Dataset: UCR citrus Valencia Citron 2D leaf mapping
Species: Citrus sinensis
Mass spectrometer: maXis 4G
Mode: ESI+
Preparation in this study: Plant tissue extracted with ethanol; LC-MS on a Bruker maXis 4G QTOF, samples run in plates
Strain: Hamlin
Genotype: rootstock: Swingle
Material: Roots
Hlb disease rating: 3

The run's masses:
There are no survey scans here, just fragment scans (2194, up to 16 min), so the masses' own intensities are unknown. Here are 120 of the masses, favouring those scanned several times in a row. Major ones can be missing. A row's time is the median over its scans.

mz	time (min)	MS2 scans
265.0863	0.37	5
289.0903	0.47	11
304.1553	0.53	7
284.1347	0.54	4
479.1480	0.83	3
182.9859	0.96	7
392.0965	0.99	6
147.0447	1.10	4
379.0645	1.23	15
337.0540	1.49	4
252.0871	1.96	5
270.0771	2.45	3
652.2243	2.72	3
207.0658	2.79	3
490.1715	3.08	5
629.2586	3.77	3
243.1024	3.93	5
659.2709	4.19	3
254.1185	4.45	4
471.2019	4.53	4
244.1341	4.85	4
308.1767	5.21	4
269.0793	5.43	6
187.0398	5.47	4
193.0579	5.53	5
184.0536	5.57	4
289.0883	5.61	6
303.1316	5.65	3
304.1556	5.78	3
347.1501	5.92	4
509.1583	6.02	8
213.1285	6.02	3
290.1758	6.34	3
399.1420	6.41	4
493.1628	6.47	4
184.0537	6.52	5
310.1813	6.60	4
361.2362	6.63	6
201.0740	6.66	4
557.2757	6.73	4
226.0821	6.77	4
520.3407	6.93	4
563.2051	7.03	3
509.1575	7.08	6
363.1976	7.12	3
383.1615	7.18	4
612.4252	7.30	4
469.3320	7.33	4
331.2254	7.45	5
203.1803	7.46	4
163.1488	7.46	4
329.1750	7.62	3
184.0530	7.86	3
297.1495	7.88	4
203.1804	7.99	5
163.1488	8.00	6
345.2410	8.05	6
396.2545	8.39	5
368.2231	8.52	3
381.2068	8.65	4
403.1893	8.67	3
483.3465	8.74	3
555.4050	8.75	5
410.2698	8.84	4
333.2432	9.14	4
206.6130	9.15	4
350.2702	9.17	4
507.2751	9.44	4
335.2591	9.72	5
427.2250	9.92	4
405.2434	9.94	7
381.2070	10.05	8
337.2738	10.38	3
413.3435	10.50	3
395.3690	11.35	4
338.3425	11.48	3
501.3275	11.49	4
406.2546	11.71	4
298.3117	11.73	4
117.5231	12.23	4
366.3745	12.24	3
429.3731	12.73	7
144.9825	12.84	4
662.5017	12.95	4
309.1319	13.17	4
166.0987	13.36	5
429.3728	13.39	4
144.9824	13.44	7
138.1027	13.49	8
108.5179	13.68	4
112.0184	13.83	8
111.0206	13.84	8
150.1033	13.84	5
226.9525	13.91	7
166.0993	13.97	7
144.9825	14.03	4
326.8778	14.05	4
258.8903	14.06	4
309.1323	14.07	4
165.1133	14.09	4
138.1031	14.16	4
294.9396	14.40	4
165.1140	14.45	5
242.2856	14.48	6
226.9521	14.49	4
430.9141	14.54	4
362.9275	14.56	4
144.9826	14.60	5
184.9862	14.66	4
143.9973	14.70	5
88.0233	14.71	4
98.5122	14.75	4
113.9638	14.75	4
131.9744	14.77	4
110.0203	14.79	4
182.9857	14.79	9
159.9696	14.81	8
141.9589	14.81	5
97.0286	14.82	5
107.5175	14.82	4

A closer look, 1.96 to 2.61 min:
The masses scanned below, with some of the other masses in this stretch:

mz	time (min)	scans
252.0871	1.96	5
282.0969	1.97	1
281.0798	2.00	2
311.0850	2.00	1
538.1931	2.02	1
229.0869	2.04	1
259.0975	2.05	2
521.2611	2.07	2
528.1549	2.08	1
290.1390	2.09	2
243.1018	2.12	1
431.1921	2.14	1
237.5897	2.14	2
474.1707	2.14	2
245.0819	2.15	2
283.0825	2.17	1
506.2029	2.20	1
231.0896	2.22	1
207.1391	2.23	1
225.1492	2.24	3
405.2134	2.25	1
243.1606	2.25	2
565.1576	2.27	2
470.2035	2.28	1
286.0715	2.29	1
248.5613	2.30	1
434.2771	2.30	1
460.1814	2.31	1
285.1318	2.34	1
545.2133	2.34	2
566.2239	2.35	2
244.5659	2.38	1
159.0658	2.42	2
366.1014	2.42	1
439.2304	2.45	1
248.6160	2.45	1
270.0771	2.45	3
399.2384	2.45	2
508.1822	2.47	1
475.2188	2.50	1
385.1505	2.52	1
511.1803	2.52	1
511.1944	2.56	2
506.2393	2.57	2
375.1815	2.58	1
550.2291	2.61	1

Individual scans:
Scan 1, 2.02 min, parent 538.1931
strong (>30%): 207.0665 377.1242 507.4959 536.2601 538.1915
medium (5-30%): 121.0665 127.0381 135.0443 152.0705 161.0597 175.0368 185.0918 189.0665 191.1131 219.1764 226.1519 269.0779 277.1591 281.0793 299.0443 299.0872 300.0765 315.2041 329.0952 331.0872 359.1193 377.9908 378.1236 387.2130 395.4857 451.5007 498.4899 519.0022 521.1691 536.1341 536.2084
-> Neutral losses: NH3 to 521.1691. Ion C25H32NO12+, likely [M+H]+ of C25H31NO12; structure open. A better scan would help confirm this.
Possible structures for C25H31NO12 [M+H]+ (probability): COc1cc(C=CC(=O)OCC2OC(OCc3cnc(C)c(O)c3CO)C(O)C(O)C2O)cc(OC)c1O (in silico) 0.16; something else 0.84

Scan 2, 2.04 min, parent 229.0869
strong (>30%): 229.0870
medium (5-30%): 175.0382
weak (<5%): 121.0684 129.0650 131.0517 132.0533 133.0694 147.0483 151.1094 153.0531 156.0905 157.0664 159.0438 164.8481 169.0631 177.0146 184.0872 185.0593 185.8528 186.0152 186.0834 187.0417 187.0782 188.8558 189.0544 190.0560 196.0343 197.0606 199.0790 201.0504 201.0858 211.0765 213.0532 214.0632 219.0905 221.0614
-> Neutral losses: H2O to 211.0765, C2H2O to 187.0782, C3H6 to 187.0417. Ion C14H13O3+, likely [M+H]+ of C14H12O3; structure open. A better scan would help confirm this.

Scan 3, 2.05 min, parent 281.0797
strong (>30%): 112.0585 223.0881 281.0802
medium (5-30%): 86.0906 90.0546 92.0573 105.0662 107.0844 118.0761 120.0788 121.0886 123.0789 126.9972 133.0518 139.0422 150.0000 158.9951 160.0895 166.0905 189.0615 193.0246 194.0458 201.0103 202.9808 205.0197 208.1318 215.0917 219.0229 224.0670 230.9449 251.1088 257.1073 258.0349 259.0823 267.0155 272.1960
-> The ion is C15H14NaO4+. Another ion of the same compound would help confirm this. Much of the strong signal is not assigned to this ion.

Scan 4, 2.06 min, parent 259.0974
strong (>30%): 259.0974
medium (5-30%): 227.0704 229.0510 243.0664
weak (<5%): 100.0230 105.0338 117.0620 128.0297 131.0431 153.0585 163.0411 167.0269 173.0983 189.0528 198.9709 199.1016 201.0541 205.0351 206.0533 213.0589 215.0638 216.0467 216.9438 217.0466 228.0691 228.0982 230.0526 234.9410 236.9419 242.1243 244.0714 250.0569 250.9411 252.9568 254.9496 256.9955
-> Neutral losses: CH4O to 227.0704. Tentatively Xanthoxyletin, COc1c2c(cc3oc(=O)ccc13)OC(C)(C)C=C2 or a related isomer (C15H14O4, [M+H]+).
Possible structures for C15H14O4 [M+H]+ (probability): Xanthoxyletin, COc1c2c(cc3oc(=O)ccc13)OC(C)(C)C=C2 0.25; Alloxanthoxyletin, COc1cc2oc(=O)ccc2c2c1C=CC(C)(C)O2 0.09; 5-Methoxyseselin, COc1cc2c(c3oc(=O)ccc13)C=CC(C)(C)O2 0.06; something else 0.60

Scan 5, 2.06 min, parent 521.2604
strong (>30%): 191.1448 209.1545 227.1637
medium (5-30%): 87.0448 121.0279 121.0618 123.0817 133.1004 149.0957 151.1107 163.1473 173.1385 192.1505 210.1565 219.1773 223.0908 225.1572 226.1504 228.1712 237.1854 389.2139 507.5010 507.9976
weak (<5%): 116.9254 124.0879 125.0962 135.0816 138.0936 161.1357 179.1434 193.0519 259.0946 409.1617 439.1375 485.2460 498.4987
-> Ion C24H41O12+, likely [M+H]+ of C24H40O12; structure open.

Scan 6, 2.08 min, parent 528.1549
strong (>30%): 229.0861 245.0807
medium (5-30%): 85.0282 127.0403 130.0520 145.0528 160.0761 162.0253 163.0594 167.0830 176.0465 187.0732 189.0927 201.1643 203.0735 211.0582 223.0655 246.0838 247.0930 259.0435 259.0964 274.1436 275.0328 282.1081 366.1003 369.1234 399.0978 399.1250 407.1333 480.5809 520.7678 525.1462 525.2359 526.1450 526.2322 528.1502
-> Neutral losses: C6H10O5 to 366.1003. Ion C23H30NO11S+, likely [M+H]+ of C23H29NO11S; structure open. A better scan would help confirm this.
Possible structures for C23H29NO11S [M+H]+ (probability): CC1(C)Oc2ccc3ccc(=O)oc3c2C(SCC(N)C(=O)O)C1OC1OC(CO)C(O)C(O)C1O (in silico) 0.14; something else 0.86

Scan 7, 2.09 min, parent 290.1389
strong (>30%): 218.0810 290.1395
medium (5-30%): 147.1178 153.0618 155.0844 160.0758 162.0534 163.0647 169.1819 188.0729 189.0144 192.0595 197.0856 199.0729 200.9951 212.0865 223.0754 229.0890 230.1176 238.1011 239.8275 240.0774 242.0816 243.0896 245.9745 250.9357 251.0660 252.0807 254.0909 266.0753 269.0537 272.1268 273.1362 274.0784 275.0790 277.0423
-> Neutral losses: C2H4O2 to 230.1176. Best ion formula, uncertain: C16H20NO4+.

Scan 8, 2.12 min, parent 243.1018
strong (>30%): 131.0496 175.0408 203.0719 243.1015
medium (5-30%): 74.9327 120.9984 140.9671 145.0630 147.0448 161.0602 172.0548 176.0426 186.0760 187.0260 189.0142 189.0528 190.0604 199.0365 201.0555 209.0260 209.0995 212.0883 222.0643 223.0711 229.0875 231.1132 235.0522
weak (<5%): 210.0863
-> Neutral losses: C3H6 to 201.0555, C5H8 to 175.0408. Ion C15H15O3+, likely [M+H]+ of C15H14O3; structure open. Class: Coumarins and derivatives.

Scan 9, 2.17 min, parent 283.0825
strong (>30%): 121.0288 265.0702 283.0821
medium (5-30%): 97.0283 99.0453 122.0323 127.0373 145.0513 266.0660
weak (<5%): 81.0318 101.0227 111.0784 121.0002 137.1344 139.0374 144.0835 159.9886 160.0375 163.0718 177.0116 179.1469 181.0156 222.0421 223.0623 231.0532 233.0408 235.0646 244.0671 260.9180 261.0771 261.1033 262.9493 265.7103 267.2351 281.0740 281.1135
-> The ion is C13H15O7+.

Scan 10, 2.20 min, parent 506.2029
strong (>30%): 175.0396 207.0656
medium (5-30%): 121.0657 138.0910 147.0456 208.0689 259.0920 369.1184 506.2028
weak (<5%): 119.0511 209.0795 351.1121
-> The ion is C25H32NO10+.

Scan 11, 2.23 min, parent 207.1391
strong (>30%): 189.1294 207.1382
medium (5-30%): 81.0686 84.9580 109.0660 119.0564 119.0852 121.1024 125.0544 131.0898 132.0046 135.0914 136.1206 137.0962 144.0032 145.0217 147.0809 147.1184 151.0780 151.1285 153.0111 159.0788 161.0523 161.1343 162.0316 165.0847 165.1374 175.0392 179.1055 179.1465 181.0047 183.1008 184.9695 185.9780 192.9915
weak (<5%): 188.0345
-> Neutral losses: H2O to 189.1294, CH2O2 to 161.1343, C4H8 to 151.0780, C2H4O2 to 147.1184. Best ion formula, uncertain: C13H19O2+.

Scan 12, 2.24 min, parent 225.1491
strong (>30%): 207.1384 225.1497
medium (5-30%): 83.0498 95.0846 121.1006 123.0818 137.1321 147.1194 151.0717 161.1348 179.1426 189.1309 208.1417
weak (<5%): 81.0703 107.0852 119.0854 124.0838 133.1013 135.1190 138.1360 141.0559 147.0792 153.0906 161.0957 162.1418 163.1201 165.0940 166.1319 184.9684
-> The ion is C13H21O3+.

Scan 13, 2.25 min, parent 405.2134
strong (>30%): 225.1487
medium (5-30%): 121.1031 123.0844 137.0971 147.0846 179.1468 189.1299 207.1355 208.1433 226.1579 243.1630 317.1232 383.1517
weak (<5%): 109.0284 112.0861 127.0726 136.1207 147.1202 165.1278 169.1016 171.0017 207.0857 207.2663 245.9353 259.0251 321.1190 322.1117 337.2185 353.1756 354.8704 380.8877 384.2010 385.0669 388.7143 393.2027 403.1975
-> Neutral losses: C6H10O5 to 243.1630, C6H12O6 to 225.1487. Best ion formula, uncertain: C19H33O9+.
Possible structures for C19H32O9 [M+H]+ (probability): Breyniaionoside A, CC1CC(=O)CC(C)(C)C1(O)C=CC(CO)OC1OC(CO)C(O)C(O)C1O 0.20; CC(=CC(C)(C)C(=O)O)CC(=O)CCC(C)OC1OC(CO)C(O)C(O)C1O 0.04; something else 0.76

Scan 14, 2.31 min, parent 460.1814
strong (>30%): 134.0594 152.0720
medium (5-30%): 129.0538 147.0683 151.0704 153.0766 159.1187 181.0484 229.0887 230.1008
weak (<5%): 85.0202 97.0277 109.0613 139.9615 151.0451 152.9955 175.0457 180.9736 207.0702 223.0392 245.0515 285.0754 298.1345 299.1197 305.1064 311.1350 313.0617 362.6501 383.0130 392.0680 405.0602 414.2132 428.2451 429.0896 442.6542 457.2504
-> Ion C20H30NO11+, likely [M+H]+ of C20H29NO11; structure open.

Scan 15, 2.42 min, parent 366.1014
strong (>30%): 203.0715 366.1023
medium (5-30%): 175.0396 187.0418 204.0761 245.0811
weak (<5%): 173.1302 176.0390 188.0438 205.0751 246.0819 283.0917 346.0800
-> The ion is C17H20NO6S+. Class: Coumarins and derivatives.

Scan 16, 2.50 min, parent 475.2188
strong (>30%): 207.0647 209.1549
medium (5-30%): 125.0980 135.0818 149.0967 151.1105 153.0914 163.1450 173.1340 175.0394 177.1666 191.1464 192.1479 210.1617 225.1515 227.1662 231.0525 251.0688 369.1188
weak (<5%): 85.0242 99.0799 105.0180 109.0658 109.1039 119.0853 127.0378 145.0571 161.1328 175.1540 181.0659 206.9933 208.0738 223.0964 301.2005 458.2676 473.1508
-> Ion C22H35O11+, likely [M+H]+ of C22H34O11; structure open.

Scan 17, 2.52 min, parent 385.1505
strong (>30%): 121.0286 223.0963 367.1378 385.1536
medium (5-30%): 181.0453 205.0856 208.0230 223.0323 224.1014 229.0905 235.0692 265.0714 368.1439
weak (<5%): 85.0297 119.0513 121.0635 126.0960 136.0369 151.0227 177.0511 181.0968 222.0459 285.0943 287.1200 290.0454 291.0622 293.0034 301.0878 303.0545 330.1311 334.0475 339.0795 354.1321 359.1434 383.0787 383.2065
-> The ion is C18H25O9+.

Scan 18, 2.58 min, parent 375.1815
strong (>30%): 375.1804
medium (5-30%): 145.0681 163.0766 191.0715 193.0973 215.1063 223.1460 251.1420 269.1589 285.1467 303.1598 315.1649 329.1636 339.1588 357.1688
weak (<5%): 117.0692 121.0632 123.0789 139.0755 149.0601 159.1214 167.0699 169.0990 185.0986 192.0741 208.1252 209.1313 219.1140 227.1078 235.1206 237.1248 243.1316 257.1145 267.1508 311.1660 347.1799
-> Neutral losses: CH2O2 + H2O to 311.1660. Best ion formula, uncertain: C21H27O6+.

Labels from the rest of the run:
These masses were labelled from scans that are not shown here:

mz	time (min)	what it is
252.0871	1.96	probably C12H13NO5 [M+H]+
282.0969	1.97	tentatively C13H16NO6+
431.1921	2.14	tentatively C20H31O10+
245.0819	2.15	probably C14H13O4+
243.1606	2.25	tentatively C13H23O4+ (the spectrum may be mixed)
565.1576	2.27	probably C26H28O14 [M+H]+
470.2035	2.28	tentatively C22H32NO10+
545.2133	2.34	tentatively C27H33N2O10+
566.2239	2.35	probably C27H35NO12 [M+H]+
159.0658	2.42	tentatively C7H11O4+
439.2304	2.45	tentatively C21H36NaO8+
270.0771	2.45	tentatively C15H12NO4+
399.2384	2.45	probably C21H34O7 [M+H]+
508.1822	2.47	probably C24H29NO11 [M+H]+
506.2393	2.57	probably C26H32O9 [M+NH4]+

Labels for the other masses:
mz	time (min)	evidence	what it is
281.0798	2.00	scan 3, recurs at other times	probably C15H14NaO4+ (the spectrum may be mixed) (perhaps background, or a peak's tail)
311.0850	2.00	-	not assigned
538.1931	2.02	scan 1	probably C25H31NO12 [M+H]+
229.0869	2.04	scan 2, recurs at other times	probably C14H12O3 [M+H]+ (perhaps background, or a peak's tail)
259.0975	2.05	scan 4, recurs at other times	tentatively Xanthoxyletin or an isomer, C15H14O4 [M+H]+ (perhaps background, or a peak's tail)
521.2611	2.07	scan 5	probably C24H40O12 [M+H]+
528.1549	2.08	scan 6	probably C23H29NO11S [M+H]+
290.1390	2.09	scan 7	tentatively C16H20NO4+
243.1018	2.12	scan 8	probably C15H14O3 [M+H]+
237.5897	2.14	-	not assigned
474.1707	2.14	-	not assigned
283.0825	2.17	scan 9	C13H15O7+
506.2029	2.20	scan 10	C25H32NO10+
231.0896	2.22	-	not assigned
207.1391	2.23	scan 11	tentatively C13H19O2+
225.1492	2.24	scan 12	C13H21O3+
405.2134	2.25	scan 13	tentatively C19H33O9+
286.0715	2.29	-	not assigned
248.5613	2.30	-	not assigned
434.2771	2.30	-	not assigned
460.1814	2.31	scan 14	probably C20H29NO11 [M+H]+
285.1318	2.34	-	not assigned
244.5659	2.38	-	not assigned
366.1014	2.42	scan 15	C17H20NO6S+
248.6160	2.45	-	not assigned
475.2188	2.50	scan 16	probably C22H34O11 [M+H]+
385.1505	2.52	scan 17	C18H25O9+
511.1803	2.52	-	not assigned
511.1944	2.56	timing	probably [M+Na]+ of the molecule that gives 506.2393 (C26H32O9)
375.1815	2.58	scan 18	tentatively C21H27O6+
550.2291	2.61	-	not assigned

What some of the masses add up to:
- At 2.57 min, 2 masses probably come from one molecule, C26H32O9: 506.2393 [M+NH4]+ and 511.1944 [M+Na]+.